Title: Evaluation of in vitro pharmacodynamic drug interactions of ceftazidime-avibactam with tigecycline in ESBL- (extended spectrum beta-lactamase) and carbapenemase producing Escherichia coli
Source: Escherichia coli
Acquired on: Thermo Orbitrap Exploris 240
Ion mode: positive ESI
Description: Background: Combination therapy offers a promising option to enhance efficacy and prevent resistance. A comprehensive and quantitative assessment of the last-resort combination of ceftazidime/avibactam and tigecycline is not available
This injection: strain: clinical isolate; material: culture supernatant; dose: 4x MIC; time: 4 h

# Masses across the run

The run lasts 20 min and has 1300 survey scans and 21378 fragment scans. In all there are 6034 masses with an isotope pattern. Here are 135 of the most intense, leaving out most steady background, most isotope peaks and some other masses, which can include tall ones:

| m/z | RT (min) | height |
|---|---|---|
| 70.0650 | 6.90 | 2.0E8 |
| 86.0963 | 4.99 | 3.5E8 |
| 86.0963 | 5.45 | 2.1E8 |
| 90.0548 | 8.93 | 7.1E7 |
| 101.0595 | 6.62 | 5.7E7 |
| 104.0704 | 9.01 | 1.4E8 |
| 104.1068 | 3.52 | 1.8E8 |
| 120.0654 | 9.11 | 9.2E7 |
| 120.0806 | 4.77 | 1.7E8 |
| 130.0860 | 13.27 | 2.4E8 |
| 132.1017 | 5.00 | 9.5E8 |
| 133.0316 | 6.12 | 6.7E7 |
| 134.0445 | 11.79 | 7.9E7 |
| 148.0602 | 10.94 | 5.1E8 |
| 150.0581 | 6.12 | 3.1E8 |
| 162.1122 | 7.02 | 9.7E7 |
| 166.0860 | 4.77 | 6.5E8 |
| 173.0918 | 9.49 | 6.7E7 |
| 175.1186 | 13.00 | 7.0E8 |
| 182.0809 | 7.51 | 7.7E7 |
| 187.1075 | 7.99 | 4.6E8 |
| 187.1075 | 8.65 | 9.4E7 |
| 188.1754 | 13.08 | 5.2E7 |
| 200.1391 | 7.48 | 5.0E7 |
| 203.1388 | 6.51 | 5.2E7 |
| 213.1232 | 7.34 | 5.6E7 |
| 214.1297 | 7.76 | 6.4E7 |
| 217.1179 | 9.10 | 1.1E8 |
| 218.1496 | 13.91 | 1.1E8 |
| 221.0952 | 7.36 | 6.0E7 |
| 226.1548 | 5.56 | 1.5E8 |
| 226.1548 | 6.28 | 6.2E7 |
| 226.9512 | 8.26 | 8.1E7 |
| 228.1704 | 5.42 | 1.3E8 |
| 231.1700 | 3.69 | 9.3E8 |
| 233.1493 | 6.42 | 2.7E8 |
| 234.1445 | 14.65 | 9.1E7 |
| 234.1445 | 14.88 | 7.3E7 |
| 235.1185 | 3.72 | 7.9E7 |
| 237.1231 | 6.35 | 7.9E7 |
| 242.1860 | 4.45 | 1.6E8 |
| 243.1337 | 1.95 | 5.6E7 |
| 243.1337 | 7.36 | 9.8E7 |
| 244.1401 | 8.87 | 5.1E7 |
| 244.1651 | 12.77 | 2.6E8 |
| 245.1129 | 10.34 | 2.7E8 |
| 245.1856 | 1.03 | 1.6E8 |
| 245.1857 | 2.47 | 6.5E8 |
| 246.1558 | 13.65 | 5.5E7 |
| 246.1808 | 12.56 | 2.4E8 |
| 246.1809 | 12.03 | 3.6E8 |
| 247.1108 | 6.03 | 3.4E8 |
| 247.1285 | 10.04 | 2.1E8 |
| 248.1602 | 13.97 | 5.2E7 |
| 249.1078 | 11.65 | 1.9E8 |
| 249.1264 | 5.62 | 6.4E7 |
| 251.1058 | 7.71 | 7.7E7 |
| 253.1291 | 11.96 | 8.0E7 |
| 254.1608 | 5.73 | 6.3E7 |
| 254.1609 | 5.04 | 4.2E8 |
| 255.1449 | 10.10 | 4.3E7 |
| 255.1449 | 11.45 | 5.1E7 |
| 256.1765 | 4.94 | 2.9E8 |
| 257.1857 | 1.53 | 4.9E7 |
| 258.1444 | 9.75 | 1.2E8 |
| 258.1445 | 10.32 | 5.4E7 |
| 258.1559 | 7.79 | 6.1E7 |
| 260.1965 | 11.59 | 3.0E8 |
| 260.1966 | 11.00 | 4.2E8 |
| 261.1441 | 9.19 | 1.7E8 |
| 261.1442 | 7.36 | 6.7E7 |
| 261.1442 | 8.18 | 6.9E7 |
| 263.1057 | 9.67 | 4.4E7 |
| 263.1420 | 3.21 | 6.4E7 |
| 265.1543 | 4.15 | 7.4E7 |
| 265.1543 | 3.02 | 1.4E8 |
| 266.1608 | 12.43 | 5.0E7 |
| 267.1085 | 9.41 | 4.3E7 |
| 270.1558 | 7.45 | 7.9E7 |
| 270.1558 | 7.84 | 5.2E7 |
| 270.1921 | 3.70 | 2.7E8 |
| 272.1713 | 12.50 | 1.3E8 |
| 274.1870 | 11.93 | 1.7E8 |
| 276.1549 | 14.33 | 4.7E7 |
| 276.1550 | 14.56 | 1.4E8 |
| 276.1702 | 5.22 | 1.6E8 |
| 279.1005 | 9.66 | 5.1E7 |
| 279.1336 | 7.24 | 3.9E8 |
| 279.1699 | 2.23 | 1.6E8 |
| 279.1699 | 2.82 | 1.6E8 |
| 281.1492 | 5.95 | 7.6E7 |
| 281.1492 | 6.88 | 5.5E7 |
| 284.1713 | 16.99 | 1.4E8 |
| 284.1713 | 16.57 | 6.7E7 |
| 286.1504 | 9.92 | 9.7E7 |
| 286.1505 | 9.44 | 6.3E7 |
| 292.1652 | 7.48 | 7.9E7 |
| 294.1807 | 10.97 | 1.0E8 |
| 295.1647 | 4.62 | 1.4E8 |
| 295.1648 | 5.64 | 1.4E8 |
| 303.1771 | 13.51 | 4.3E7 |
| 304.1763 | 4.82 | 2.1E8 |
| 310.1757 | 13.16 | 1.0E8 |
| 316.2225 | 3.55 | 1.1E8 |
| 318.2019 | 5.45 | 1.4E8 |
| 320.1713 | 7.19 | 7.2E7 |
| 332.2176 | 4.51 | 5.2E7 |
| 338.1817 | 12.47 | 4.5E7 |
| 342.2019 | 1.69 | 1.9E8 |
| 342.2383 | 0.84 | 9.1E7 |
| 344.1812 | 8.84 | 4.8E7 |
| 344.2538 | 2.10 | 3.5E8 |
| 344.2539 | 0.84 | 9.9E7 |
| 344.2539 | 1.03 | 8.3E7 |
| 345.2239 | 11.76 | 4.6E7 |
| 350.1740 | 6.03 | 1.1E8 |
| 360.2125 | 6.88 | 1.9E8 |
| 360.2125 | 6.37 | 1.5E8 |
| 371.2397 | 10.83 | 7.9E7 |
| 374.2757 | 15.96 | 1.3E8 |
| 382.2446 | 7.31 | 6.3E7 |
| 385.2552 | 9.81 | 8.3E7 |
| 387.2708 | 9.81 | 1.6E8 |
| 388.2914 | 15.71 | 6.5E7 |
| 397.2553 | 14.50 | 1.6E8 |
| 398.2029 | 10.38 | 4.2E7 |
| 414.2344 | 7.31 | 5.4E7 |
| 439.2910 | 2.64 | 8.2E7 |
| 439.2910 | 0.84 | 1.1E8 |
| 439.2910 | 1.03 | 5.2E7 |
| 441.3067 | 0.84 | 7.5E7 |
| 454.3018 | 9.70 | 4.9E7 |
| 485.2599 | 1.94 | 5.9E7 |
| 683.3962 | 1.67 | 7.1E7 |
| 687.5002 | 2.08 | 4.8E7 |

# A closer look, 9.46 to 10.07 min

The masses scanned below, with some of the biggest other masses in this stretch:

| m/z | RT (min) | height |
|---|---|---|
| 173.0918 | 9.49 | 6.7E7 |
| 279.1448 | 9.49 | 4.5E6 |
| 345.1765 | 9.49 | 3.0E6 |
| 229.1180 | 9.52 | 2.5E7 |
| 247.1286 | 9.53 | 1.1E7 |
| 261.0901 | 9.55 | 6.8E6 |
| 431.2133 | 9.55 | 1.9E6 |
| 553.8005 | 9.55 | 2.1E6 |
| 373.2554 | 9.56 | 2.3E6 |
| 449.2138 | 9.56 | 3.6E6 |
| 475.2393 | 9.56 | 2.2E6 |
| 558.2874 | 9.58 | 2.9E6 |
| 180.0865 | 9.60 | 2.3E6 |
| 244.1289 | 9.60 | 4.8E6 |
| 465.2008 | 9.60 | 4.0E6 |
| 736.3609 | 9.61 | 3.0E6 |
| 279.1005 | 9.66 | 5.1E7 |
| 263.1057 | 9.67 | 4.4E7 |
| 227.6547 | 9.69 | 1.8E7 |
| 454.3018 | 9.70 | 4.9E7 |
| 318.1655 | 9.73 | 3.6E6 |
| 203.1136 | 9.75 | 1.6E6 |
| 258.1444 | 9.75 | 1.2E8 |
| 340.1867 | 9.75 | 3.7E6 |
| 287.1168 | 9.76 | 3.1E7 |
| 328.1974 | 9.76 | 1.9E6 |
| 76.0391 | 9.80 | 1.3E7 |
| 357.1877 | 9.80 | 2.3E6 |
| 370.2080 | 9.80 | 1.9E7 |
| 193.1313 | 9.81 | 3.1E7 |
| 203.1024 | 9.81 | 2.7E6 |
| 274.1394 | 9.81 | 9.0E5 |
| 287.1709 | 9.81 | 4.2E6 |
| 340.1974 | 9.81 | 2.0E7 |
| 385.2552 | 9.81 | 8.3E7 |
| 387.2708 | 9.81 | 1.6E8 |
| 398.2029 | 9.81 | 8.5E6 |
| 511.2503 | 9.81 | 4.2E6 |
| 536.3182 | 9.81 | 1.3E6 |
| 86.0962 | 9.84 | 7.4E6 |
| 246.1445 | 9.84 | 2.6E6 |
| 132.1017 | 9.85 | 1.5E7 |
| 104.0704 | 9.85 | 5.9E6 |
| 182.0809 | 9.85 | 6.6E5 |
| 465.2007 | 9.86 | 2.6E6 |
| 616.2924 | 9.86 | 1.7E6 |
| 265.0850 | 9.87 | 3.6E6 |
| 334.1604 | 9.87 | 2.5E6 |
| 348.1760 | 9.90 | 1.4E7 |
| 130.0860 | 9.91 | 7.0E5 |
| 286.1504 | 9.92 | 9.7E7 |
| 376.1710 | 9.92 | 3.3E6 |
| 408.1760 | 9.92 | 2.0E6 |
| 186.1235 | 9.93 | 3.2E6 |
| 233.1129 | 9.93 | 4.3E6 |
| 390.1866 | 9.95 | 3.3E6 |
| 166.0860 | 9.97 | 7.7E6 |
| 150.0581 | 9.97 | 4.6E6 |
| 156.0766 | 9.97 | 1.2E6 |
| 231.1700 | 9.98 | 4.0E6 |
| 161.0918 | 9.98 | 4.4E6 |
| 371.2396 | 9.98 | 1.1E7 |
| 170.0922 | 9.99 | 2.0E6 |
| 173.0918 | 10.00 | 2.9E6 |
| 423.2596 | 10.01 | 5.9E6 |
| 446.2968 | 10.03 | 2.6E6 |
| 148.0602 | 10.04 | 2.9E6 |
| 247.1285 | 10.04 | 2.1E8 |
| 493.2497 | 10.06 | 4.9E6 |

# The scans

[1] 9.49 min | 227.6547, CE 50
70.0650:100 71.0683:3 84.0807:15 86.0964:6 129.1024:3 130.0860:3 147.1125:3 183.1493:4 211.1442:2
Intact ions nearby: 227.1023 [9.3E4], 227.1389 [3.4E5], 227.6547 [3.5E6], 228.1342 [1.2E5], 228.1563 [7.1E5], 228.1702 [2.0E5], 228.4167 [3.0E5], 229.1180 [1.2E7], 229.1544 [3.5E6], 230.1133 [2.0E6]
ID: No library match. Formula: undetermined.

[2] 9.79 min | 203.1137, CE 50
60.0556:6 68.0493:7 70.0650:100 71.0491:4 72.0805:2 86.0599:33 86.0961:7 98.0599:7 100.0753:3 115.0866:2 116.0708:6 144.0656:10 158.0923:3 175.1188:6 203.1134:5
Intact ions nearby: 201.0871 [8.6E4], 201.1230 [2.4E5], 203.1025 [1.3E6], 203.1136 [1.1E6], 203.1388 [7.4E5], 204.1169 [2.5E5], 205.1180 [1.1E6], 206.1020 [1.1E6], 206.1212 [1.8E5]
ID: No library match. Formula: undetermined. Small ions: 144.0656 C6H10NO3+, 116.0708 C5H10NO2+, 98.0599 C5H8NO+, 86.0961 C5H12N+, 86.0599 C4H8NO+, 70.0650 C4H8N+, 68.0493 C4H6N+. Commonly read as 70.0650 (proline immonium), though other structures fit. The spectrum may be mixed.

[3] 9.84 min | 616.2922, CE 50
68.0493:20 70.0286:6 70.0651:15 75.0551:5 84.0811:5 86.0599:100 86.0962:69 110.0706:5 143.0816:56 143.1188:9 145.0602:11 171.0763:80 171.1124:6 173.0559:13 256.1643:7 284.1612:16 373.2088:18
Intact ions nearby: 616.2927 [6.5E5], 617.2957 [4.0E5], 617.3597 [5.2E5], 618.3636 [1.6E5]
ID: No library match. Formula: undetermined. Small ions: 173.0559 C6H9N2O4+, 171.1124 C8H15N2O2+, 171.0763 C7H11N2O3+, 145.0602 C5H9N2O3+, 143.0816 C6H11N2O2+, 86.0962 C5H12N+, 86.0599 C4H8NO+, 70.0651 C4H8N+, 70.0286 C3H4NO+, 68.0493 C4H6N+. Commonly read as 86.0962 (leucine or isoleucine immonium), 70.0651 (proline immonium), though other structures fit.

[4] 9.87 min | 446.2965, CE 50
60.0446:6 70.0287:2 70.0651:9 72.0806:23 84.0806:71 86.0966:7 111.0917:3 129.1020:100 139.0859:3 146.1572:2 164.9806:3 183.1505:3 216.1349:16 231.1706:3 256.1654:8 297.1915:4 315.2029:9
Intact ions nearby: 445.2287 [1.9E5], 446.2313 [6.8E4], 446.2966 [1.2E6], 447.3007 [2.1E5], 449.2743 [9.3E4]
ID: Likely formula C20H39N5O6 ([M+H]+, ion C20H40N5O6+). Confidence 0.99.
Annotated peaks:
- 60.0446 = C2H6NO+
- 70.0651 = C4H8N+
- 72.0806 = C4H10N+
- 84.0806 = C5H10N+
- 86.0966 = C5H12N+
- 129.1020 = C6H13N2O+
- 216.1349 = C9H18N3O3+
- 256.1654 = C12H22N3O3+
- 297.1915 = C14H25N4O3+
- 315.2029 = C14H27N4O4+

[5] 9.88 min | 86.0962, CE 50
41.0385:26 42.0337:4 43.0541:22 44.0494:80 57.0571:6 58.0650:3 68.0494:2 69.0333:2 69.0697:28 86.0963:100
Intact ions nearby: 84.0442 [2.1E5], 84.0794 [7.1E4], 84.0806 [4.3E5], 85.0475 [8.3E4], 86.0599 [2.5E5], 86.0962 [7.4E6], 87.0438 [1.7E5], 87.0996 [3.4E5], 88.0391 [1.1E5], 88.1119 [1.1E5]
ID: Ion formula C5H12N+; adduct and structure open. Confidence 1.00.
Annotated peaks:
- 41.0385 = C3H5+ loss of C2H7N
- 42.0337 = C2H4N+ loss of C3H8
- 43.0541 = C3H7+ loss of C2H5N
- 44.0494 = C2H6N+ loss of C3H6
- 58.0650 = C3H8N+ loss of C2H4
- 69.0697 = C5H9+ loss of NH3
- 86.0963 = precursor

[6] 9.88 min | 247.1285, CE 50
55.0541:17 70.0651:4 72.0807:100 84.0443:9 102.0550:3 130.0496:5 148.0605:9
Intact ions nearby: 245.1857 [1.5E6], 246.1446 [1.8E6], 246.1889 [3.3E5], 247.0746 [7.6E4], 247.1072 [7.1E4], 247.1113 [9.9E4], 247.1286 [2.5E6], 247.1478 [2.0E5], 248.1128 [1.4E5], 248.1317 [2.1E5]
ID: [M+H]+, C10H18N2O5, CC(C)C(N)C(=O)NC(CCC(=O)O)C(=O)O, Val-Glu [level 2].
Annotated peaks:
- 55.0541 = C4H7+
- 72.0807 = C4H10N+ valine immonium
- 84.0443 = C4H6NO+
- 102.0550 = C4H8NO2+
- 130.0496 = C5H8NO3+
- 148.0605 = C5H10NO4+ loss of C5H9NO

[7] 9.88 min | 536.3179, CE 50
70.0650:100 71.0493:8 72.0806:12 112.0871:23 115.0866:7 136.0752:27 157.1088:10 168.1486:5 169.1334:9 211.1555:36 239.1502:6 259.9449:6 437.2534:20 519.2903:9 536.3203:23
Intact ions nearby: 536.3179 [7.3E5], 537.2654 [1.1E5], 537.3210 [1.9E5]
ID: Likely formula C25H41N7O6 ([M+H]+, ion C25H42N7O6+). Confidence 0.99. Class: Polypeptides.
Annotated peaks:
- 70.0650 = C4H8N+
- 71.0493 = C4H7O+
- 72.0806 = C4H10N+
- 112.0871 = C5H10N3+
- 115.0866 = C5H11N2O+
- 136.0752 = C8H10NO+
- 157.1088 = C6H13N4O+
- 168.1486 = C9H18N3+
- 169.1334 = C9H17N2O+
- 211.1555 = C10H19N4O+
- 239.1502 = C11H19N4O2+
- 437.2534 = C23H31N7O2+•
- 536.3203 = precursor

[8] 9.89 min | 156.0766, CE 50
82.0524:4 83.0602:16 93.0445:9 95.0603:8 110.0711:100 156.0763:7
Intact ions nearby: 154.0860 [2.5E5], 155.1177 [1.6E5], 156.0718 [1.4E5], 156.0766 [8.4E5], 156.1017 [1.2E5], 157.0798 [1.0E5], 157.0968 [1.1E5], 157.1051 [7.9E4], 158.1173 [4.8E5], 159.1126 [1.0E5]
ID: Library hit: histidine; C6H9N3O2; [M+H]+; NC(Cc1cnc[nH]1)C(=O)O. Compound class: Organic acids and derivatives / Carboxylic acids and derivatives.
Annotated peaks:
- 83.0602 = C4H7N2+ loss of C2H3NO2
- 93.0445 = C5H5N2+ loss of CH5NO2
- 95.0603 = C5H7N2+ loss of CH3NO2
- 110.0711 = C5H8N3+ histidine immonium
- 156.0763 = precursor

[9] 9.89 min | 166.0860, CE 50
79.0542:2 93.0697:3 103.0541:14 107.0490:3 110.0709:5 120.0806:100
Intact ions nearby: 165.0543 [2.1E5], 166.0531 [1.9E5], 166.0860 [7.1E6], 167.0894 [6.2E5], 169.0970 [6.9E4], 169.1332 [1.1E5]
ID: Level 2: Phenylalanine | C9H11NO2 | [M+H]+ | c1ccccc1CC(N)C(=O)O. (Organic acids and derivatives / Carboxylic acids and derivatives).
Annotated peaks:
- 79.0542 = C6H7+ loss of C3H5NO2
- 93.0697 = C7H9+ loss of C2H3NO2
- 103.0541 = C8H7+ loss of CH5NO2
- 107.0490 = C7H7O+ loss of C2H5NO
- 120.0806 = C8H10N+ loss of CH2O2

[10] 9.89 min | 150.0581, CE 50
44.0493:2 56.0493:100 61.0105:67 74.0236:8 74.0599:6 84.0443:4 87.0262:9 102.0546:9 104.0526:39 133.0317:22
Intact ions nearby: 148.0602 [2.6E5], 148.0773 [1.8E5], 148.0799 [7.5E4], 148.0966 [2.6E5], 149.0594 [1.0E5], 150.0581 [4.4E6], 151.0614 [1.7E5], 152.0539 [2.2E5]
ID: Neutral formula C5H11NO2S ([M+H]+); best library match Methionine, SMILES NC(CCSC)C(=O)O.
Annotated peaks:
- 56.0493 = C3H6N+ loss of C2H6O2S
- 61.0105 = C2H5S+ loss of C3H7NO2
- 74.0236 = C2H4NO2+ loss of C3H8S
- 74.0599 = C3H8NO+ loss of C2H4OS
- 84.0443 = C4H6NO+
- 87.0262 = C4H7S+ loss of CH5NO2
- 102.0546 = C4H8NO2+ loss of CH4S
- 104.0526 = C4H10NS+ loss of CH2O2
- 133.0317 = C5H9O2S+ loss of NH3

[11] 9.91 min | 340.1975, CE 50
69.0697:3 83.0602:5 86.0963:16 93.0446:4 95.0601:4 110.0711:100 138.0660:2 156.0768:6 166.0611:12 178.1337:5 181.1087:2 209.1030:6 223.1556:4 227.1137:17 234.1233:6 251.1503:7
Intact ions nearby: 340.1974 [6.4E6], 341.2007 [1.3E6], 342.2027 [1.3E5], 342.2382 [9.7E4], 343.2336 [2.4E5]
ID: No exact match. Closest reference: Histidinyl-Isoleucine, CCC(C)C(NC(=O)C(N)Cc1c[nH]cn1)C(=O)O ([M+H]+ 269.1608), shifted by +71.0371 (+C3H5NO). That gives C15H25N5O4 ([M+H]+). Most simply an alanine-size residue added, position undetermined. The formula is firmer than the structure.
Annotated peaks:
- 83.0602 = C4H7N2+
- 86.0963 = C5H12N+
- 93.0446 = C5H5N2+
- 95.0601 = C5H7N2+
- 110.0711 = C5H8N3+
- 138.0660 = C6H8N3O+
- 156.0768 = C6H10N3O2+
- 166.0611 = C7H8N3O2+
- 178.1337 = C10H16N3+
- 181.1087 = C8H13N4O+
- 209.1030 = C9H13N4O2+
- 223.1556 = C11H19N4O+
- 227.1137 = C9H15N4O3+
- 251.1503 = C12H19N4O2+ loss of C3H7NO2

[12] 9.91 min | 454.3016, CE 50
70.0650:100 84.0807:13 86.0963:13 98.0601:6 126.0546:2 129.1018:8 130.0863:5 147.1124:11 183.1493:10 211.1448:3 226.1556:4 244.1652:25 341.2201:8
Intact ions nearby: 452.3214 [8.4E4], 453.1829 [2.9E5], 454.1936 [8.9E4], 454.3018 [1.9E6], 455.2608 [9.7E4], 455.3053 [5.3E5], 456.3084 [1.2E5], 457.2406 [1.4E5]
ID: Likely formula C22H39N5O5 ([M+H]+, ion C22H40N5O5+). Confidence 1.00. Class: Polypeptides.
Annotated peaks:
- 70.0650 = C4H8N+
- 84.0807 = C5H10N+
- 86.0963 = C5H12N+
- 98.0601 = C5H8NO+
- 129.1018 = C6H13N2O+
- 130.0863 = C6H12NO2+
- 147.1124 = C6H15N2O2+
- 183.1493 = C10H19N2O+
- 226.1556 = C11H20N3O2+
- 244.1652 = C11H22N3O3+
Ranked candidates for C22H39N5O5 [M+H]+:
- CCC(C)C(N)C(=O)N1CCCC1C(=O)N1CCCC1C(=O)NC(CCCCN)C(=O)O (in silico) 20%
- none of these 80%

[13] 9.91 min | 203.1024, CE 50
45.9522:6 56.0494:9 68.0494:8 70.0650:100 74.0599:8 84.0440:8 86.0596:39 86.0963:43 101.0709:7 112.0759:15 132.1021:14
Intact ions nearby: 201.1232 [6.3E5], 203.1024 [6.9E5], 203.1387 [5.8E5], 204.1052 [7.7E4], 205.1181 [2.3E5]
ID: Ion formula C8H15N2O4+; adduct and structure open. Confidence 0.99.
Annotated peaks:
- 56.0494 = C3H6N+
- 68.0494 = C4H6N+
- 70.0650 = C4H8N+
- 74.0599 = C3H8NO+
- 84.0440 = C4H6NO+
- 86.0596 = C4H8NO+
- 86.0963 = C5H12N+
- 101.0709 = C4H9N2O+
- 112.0759 = C6H10NO+ loss of C2H5NO3
- 132.1021 = C6H14NO2+ loss of C2HNO2

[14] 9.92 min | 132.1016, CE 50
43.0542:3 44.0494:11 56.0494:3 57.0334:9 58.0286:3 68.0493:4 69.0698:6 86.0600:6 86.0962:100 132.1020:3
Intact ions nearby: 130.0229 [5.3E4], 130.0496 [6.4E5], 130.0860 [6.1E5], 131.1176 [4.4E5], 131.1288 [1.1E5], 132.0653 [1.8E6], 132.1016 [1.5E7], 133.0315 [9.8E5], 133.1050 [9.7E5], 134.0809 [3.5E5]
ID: Level 3: C6H13NO2 | [M+H]+ | Leucine or isomer | CC(C)CC(N)C(=O)O The isomer Norleucine (CCCCC(N)C(=O)O) fits about as well.
Annotated peaks:
- 43.0542 = C3H7+ loss of C3H7NO2
- 44.0494 = C2H6N+ loss of C4H8O2
- 69.0698 = C5H9+ loss of CH5NO2
- 86.0962 = C5H12N+ loss of CH2O2
- 132.1020 = precursor

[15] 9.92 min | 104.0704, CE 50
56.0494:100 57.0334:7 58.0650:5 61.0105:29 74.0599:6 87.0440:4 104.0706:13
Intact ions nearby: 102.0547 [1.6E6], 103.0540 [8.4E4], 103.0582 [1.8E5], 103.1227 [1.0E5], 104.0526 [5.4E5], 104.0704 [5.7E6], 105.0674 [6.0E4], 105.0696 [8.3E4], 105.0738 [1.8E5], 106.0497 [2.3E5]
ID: Ion formula C4H10NO2+; adduct and structure open. Confidence 1.00.
Annotated peaks:
- 56.0494 = C3H6N+ loss of CH4O2
- 57.0334 = C3H5O+ loss of CH5NO
- 58.0650 = C3H8N+ loss of CH2O2
- 74.0599 = C3H8NO+ loss of CH2O
- 104.0706 = precursor

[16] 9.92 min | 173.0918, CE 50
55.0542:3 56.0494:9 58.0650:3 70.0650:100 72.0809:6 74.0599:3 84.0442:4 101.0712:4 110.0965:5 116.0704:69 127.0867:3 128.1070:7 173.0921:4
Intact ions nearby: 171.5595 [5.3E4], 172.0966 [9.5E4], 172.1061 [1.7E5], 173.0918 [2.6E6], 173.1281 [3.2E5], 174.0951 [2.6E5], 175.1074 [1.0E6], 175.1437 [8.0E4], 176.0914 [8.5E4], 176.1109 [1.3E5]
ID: Glycyl-L-proline, NCC(=O)N1CCCC1C(=O)O or a close isomer (C7H12N2O3, [M+H]+). Confidence 0.94. Class: Carboxylic acids and derivatives.
Annotated peaks:
- 56.0494 = C3H6N+
- 70.0650 = C4H8N+
- 72.0809 = C4H10N+
- 84.0442 = C4H6NO+ loss of C3H7NO2
- 101.0712 = C4H9N2O+ loss of C3H4O2
- 116.0704 = C5H10NO2+ loss of C2H3NO
- 173.0921 = precursor

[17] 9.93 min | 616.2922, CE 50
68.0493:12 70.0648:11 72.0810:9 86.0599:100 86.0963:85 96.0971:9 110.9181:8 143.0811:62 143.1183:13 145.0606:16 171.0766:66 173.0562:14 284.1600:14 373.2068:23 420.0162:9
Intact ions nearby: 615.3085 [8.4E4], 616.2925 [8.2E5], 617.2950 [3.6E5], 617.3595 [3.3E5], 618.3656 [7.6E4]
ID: Likely formula C25H41N7O11 ([M+H]+, ion C25H42N7O11+). Confidence 0.96. Class: Carboxylic acids and derivatives.
Annotated peaks:
- 68.0493 = C4H6N+
- 70.0648 = C4H8N+
- 72.0810 = C4H10N+
- 86.0599 = C4H8NO+
- 86.0963 = C5H12N+
- 143.0811 = C6H11N2O2+
- 143.1183 = C7H15N2O+
- 145.0606 = C5H9N2O3+
- 171.0766 = C7H11N2O3+
- 284.1600 = C13H22N3O4+

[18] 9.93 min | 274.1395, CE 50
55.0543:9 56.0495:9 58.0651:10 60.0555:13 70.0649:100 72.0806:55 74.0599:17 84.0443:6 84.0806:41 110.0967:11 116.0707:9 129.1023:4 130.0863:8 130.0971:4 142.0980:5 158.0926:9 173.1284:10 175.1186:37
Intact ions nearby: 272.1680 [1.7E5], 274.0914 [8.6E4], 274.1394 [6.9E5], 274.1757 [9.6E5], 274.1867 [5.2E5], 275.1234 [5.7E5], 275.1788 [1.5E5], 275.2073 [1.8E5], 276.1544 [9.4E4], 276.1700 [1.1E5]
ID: Likely formula C11H19N3O5 ([M+H]+, ion C11H20N3O5+). Confidence 0.97.
Annotated peaks:
- 55.0543 = C4H7+
- 56.0495 = C3H6N+
- 58.0651 = C3H8N+
- 70.0649 = C4H8N+
- 72.0806 = C4H10N+
- 74.0599 = C3H8NO+
- 84.0443 = C4H6NO+
- 84.0806 = C5H10N+
- 110.0967 = C7H12N+
- 116.0707 = C5H10NO2+
- 129.1023 = C6H13N2O+
- 130.0863 = C6H12NO2+
- 142.0980 = C6H12N3O+
- 158.0926 = C6H12N3O2+
- 173.1284 = C8H17N2O2+

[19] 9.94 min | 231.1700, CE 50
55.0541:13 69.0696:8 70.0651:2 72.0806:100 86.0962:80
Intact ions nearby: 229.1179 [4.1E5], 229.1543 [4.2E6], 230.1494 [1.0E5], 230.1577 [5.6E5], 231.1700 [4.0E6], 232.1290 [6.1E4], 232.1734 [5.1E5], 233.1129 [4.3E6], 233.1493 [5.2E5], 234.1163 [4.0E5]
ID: Likely formula C11H22N2O3 ([M+H]+, ion C11H23N2O3+). Confidence 0.98.
Annotated peaks:
- 55.0541 = C4H7+
- 69.0696 = C5H9+
- 72.0806 = C4H10N+
- 86.0962 = C5H12N+

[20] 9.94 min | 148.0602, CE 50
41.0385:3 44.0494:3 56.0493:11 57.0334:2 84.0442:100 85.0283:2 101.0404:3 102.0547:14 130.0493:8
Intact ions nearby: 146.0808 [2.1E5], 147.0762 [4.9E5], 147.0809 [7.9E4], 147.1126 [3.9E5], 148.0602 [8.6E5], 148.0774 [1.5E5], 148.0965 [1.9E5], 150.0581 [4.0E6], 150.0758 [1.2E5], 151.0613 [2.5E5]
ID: [M+H]+, C5H9NO4, NC(CCC(=O)O)C(=O)O, glutamic acid [level 2]. (Organic acids and derivatives > Carboxylic acids and derivatives).
Annotated peaks:
- 56.0493 = C3H6N+ loss of C2H4O4
- 84.0442 = C4H6NO+ loss of CH2O2 + H2O
- 85.0283 = C4H5O2+ loss of CH5NO2
- 102.0547 = C4H8NO2+ loss of CH2O2
- 130.0493 = C5H8NO3+ loss of H2O

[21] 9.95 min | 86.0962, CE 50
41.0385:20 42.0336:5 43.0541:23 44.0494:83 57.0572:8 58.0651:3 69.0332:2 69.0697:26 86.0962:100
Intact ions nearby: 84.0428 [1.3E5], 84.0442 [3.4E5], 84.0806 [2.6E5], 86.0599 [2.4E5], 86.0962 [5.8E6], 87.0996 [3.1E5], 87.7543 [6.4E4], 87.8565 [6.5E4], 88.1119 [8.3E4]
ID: Ion formula C5H12N+; adduct and structure open. Confidence 1.00.
Annotated peaks:
- 41.0385 = C3H5+ loss of C2H7N
- 42.0336 = C2H4N+ loss of C3H8
- 43.0541 = C3H7+ loss of C2H5N
- 44.0494 = C2H6N+ loss of C3H6
- 69.0697 = C5H9+ loss of NH3
- 86.0962 = precursor

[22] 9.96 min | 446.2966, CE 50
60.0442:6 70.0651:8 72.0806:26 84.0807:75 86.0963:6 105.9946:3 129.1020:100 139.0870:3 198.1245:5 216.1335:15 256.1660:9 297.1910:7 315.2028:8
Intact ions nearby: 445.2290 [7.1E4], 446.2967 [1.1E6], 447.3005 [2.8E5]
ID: Likely formula C20H39N5O6 ([M+H]+, ion C20H40N5O6+). Confidence 0.99.
Annotated peaks:
- 60.0442 = C2H6NO+
- 70.0651 = C4H8N+
- 72.0806 = C4H10N+
- 84.0807 = C5H10N+
- 86.0963 = C5H12N+
- 129.1020 = C6H13N2O+
- 216.1335 = C9H18N3O3+
- 256.1660 = C12H22N3O3+
- 297.1910 = C14H25N4O3+
- 315.2028 = C14H27N4O4+

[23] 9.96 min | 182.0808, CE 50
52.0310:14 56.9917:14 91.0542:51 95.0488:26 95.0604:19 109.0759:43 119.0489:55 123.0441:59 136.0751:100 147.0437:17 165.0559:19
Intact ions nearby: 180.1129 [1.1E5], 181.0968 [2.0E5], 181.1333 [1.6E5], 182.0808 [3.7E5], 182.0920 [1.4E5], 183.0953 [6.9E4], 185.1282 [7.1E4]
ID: [M+H]+ of Tyrosine (C9H11NO3); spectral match. c1cc(CC(N)C(=O)O)ccc1O.
Annotated peaks:
- 91.0542 = C7H7+ loss of C2H5NO3
- 95.0488 = C6H7O+ loss of C3H5NO2
- 119.0489 = C8H7O+ loss of CH5NO2
- 123.0441 = C7H7O2+ loss of C2H5NO
- 136.0751 = C8H10NO+ loss of CH2O2
- 147.0437 = C9H7O2+ loss of H2O + NH3

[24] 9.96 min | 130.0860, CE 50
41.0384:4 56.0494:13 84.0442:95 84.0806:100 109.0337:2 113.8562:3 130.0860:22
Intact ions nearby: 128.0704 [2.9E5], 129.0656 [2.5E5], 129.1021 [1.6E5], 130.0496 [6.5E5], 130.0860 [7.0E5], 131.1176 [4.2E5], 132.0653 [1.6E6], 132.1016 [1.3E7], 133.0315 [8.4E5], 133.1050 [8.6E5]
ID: Ion formula C6H12NO2+; adduct and structure open. Confidence 1.00. Class: Carboxylic acids and derivatives.
Annotated peaks:
- 56.0494 = C3H6N+ loss of C3H6O2
- 84.0442 = C4H6NO+ loss of C2H6O
- 84.0806 = C5H10N+ loss of CH2O2
- 130.0860 = precursor

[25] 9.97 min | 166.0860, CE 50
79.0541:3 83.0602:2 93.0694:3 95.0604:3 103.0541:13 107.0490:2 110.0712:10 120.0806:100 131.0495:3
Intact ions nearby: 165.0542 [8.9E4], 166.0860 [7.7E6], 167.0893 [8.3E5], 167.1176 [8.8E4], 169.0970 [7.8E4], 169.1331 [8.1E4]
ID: Likely formula C9H11NO2 ([M+H]+, ion C9H12NO2+). Confidence 1.00. Class: Carboxylic acids and derivatives.
Annotated peaks:
- 103.0541 = C8H7+ loss of CH5NO2
- 120.0806 = C8H10N+ loss of CH2O2
Ranked candidates for C9H11NO2 [M+H]+:
- Phenylalanine, NC(Cc1ccccc1)C(=O)O 37%
- none of these 63%

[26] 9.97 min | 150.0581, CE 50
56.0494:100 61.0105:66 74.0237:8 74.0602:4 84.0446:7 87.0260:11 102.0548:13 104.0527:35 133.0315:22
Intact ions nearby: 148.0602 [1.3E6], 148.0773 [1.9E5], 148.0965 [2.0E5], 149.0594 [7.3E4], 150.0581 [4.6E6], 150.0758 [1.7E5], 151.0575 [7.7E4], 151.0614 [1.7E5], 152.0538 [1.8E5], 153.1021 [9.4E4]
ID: [M+H]+ of Methionine (C5H11NO2S); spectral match. CSCCC(N)C(=O)O. (Organic acids and derivatives > Carboxylic acids and derivatives).
Annotated peaks:
- 56.0494 = C3H6N+ loss of C2H6O2S
- 61.0105 = C2H5S+ loss of C3H7NO2
- 74.0237 = C2H4NO2+ loss of C3H8S
- 74.0602 = C3H8NO+ loss of C2H4OS
- 84.0446 = C4H6NO+
- 87.0260 = C4H7S+ loss of CH5NO2
- 102.0548 = C4H8NO2+ loss of CH4S
- 104.0527 = C4H10NS+ loss of CH2O2
- 133.0315 = C5H9O2S+ loss of NH3

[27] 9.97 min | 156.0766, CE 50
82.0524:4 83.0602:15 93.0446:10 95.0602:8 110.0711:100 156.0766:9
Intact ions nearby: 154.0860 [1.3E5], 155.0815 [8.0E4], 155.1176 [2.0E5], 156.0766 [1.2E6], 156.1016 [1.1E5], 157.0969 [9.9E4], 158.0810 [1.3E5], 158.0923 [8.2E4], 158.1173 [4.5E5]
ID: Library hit: histidine; C6H9N3O2; [M+H]+; O=C(O)C(N)Cc1cnc[nH]1. (Carboxylic acids and derivatives).
Annotated peaks:
- 83.0602 = C4H7N2+ loss of C2H3NO2
- 93.0446 = C5H5N2+ loss of CH5NO2
- 95.0602 = C5H7N2+ loss of CH3NO2
- 110.0711 = C5H8N3+ histidine immonium
- 156.0766 = precursor

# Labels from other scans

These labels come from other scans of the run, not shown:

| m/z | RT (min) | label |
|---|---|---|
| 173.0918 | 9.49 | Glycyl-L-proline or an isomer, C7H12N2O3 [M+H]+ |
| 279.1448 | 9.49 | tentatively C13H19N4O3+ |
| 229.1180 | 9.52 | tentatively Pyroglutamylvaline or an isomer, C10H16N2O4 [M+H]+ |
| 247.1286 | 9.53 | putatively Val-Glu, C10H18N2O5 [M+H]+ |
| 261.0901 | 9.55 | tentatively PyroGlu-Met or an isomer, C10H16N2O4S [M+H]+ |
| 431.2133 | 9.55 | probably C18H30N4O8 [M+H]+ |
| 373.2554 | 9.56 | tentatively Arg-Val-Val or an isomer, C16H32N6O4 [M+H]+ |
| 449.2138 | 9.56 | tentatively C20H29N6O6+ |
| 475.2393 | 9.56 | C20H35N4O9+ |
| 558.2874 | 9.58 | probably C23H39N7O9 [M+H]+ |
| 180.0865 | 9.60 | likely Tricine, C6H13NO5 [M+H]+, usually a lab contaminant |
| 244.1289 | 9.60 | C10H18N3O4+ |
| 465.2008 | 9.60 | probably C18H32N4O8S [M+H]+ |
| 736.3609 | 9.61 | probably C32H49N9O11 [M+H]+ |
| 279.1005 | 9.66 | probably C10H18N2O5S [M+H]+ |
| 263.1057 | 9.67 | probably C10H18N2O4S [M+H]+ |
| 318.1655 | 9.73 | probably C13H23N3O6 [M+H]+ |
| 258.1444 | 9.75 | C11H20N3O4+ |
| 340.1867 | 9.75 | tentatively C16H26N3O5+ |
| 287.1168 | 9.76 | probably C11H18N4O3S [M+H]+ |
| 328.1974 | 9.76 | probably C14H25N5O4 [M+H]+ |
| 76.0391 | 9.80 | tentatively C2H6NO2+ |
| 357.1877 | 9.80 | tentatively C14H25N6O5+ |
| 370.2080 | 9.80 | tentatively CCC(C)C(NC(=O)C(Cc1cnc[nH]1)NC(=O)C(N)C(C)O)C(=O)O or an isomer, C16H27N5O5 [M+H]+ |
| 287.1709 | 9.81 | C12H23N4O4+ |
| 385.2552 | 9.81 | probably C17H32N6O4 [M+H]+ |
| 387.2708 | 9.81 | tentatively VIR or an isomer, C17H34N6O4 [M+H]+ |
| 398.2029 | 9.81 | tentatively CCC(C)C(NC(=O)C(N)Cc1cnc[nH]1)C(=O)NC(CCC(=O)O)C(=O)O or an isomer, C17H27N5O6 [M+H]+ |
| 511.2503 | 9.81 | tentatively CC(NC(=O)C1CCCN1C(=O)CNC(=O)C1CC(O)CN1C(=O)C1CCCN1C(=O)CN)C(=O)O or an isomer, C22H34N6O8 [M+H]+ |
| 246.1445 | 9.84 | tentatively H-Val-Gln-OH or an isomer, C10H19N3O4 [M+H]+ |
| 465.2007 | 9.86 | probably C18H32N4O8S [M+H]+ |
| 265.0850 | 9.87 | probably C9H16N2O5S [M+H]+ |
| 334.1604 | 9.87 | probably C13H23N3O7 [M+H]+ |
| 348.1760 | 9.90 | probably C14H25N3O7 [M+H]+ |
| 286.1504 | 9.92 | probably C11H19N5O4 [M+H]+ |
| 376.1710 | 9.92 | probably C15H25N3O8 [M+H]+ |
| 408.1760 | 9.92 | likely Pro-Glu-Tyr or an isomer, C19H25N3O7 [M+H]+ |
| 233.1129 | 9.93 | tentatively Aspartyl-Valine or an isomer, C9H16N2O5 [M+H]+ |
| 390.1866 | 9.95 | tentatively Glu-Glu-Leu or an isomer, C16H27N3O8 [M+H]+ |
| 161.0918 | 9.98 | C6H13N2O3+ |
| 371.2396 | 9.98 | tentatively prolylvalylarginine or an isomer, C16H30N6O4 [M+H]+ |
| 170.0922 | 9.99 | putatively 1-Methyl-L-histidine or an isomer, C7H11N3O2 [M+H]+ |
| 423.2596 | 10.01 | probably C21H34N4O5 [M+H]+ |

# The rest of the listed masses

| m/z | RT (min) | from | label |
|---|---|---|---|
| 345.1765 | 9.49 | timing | probably [2M+H]+ of the molecule that gives 173.0918 (Glycyl-L-proline or an isomer) |
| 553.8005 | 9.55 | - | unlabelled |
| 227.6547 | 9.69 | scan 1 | unlabelled |
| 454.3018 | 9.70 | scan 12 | probably C22H39N5O5 [M+H]+ |
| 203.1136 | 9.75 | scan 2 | unlabelled |
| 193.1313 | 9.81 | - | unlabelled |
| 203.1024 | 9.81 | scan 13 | C8H15N2O4+ |
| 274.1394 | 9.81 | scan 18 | probably C11H19N3O5 [M+H]+ |
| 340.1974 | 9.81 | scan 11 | probably C15H25N5O4 [M+H]+ |
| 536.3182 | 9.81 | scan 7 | probably C25H41N7O6 [M+H]+ |
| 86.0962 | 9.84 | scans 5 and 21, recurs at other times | C5H12N+ (perhaps background, or a peak's tail) |
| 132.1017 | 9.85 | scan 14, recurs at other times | tentatively Leucine or an isomer, C6H13NO2 [M+H]+ (perhaps background, or a peak's tail) |
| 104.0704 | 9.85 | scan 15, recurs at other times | C4H10NO2+ (perhaps background, or a peak's tail) |
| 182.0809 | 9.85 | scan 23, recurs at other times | putatively Tyrosine, C9H11NO3 [M+H]+ (perhaps background, or a peak's tail) |
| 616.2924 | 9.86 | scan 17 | probably C25H41N7O11 [M+H]+ |
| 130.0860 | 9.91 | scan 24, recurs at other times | C6H12NO2+ (perhaps background, or a peak's tail) |
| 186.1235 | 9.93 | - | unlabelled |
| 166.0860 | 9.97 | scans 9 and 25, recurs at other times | putatively Phenylalanine, C9H11NO2 [M+H]+ (perhaps background, or a peak's tail) |
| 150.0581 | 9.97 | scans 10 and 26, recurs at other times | putatively Methionine, C5H11NO2S [M+H]+ (perhaps background, or a peak's tail) |
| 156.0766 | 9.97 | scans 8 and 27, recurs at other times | putatively histidine, C6H9N3O2 [M+H]+ (perhaps background, or a peak's tail) |
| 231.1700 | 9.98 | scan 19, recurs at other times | probably C11H22N2O3 [M+H]+ (perhaps background, or a peak's tail) |
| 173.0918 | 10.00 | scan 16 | Glycyl-L-proline or an isomer, C7H12N2O3 [M+H]+ |
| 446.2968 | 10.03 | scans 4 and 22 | probably C20H39N5O6 [M+H]+ |
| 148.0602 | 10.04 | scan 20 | putatively glutamic acid, C5H9NO4 [M+H]+ |
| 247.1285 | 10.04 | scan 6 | putatively Val-Glu, C10H18N2O5 [M+H]+ |
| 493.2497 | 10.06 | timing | probably [2M+H]+ of the molecule that gives 247.1285 (putatively Val-Glu) |

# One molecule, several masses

- At 9.49 min, 2 masses probably come from one molecule, Glycyl-L-proline or an isomer (C7H12N2O3): 173.0918 [M+H]+ and 345.1765 [2M+H]+.
- At 10.04 min, 2 masses probably come from one molecule, putatively Val-Glu (C10H18N2O5): 247.1285 [M+H]+ and 493.2497 [2M+H]+.